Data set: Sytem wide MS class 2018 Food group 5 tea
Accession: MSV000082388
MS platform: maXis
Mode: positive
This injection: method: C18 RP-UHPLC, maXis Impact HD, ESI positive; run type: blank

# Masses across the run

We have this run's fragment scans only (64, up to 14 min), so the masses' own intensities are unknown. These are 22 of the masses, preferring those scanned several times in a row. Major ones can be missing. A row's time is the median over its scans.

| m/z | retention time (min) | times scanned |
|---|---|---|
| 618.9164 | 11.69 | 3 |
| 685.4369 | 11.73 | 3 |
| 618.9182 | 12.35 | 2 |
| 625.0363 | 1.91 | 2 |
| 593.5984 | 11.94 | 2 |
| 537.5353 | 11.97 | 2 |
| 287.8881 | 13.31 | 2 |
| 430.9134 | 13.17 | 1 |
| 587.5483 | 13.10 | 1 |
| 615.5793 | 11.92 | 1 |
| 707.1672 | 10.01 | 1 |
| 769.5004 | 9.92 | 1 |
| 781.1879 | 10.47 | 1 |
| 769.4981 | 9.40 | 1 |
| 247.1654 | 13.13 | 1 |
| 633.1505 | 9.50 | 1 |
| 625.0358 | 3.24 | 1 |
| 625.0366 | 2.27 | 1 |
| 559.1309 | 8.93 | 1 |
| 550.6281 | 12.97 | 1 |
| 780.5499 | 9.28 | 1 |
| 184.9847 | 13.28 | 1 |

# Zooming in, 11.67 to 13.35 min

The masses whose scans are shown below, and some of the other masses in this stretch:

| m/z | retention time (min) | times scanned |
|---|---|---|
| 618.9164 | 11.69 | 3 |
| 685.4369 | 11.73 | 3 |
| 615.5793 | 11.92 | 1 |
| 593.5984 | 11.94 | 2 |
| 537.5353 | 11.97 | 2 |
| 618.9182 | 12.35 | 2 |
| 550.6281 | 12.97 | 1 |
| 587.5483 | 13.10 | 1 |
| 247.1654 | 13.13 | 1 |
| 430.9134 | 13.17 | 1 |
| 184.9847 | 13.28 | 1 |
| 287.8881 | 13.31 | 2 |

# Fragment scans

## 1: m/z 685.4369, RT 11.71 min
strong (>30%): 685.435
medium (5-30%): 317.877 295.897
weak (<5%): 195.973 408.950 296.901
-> Composition C42H63NaO4P+; not identified further. Another ion of the same compound would help confirm this.

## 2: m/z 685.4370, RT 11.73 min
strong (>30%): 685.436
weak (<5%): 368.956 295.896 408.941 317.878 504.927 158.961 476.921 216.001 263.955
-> Composition C42H63NaO4P+; not identified further. Another ion of the same compound would help confirm this.

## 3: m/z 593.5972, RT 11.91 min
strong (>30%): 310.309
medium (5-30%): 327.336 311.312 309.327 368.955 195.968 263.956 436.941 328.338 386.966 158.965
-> [M+H]+ of C38H76N2O2; a weak lead is CCCCCCCCCCCCCCCCCC(=O)NCCNC(=O)CCCCCCCCCCCCCCCCC or something close to it. This scan alone may not settle the call. (p = 0.70).
Annotated peaks: m/z 309.327 C20H41N2+; m/z 310.309 C20H40NO+; m/z 327.336 C20H43N2O+

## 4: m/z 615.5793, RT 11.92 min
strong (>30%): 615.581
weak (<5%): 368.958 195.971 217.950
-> Appears at about the same time as scan 3, and together they fit one molecule, C38H76N2O2, as [M+H]+ there and [M+Na]+ here. Going by this scan only: Reads as inorganic or metal-containing ion. (p = 0.80)

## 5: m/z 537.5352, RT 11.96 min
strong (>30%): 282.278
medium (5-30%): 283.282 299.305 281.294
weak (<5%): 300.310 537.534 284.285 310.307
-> [M+H]+ of C34H68N2O2; a weak lead is N-[2-(hexadecanoylamino)ethyl]hexadecanamide, CCCCCCCCCCCCCCCC(=O)NCCNC(=O)CCCCCCCCCCCCCCC or something close to it. (p = 0.68).
Annotated peaks: m/z 281.294 C18H37N2+; m/z 282.278 C18H36NO+; m/z 299.305 C18H39N2O+; m/z 537.534 C34H69N2O2+ precursor

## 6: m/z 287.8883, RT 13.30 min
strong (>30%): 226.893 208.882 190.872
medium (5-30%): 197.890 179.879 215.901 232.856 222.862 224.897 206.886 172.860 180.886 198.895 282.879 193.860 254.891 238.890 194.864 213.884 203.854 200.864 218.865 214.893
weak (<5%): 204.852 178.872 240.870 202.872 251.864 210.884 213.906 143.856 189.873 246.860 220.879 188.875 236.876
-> Reads as inorganic or metal-containing ion. (p = 0.80)

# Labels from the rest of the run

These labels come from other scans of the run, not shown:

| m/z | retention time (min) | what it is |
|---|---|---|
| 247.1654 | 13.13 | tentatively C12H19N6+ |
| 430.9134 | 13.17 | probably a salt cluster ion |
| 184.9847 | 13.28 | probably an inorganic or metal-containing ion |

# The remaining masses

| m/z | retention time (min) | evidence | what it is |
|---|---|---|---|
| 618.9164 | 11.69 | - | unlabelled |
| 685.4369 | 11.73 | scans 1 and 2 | probably C42H63NaO4P+ |
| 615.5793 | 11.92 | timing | probably [M+Na]+ of the molecule that gives 593.5984 (C38H76N2O2), usually a lab contaminant |
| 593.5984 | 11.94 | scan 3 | tentatively CCCCCCCCCCCCCCCCCC(=O)NCCNC(=O)CCCCCCCCCCCCCCCCC or an isomer, C38H76N2O2 [M+H]+, usually a lab contaminant |
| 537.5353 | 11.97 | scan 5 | tentatively N-[2-(hexadecanoylamino)ethyl]hexadecanamide or an isomer, C34H68N2O2 [M+H]+, usually a lab contaminant |
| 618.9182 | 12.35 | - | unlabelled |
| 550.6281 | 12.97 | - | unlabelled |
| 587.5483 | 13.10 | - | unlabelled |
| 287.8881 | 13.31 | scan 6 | probably an inorganic or metal-containing ion |

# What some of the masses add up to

- At 11.94 min, 2 masses probably come from one molecule, tentatively CCCCCCCCCCCCCCCCCC(=O)NCCNC(=O)CCCCCCCCCCCCCCCCC or an isomer (C38H76N2O2), usually a lab contaminant: 593.5984 [M+H]+ and 615.5793 [M+Na]+.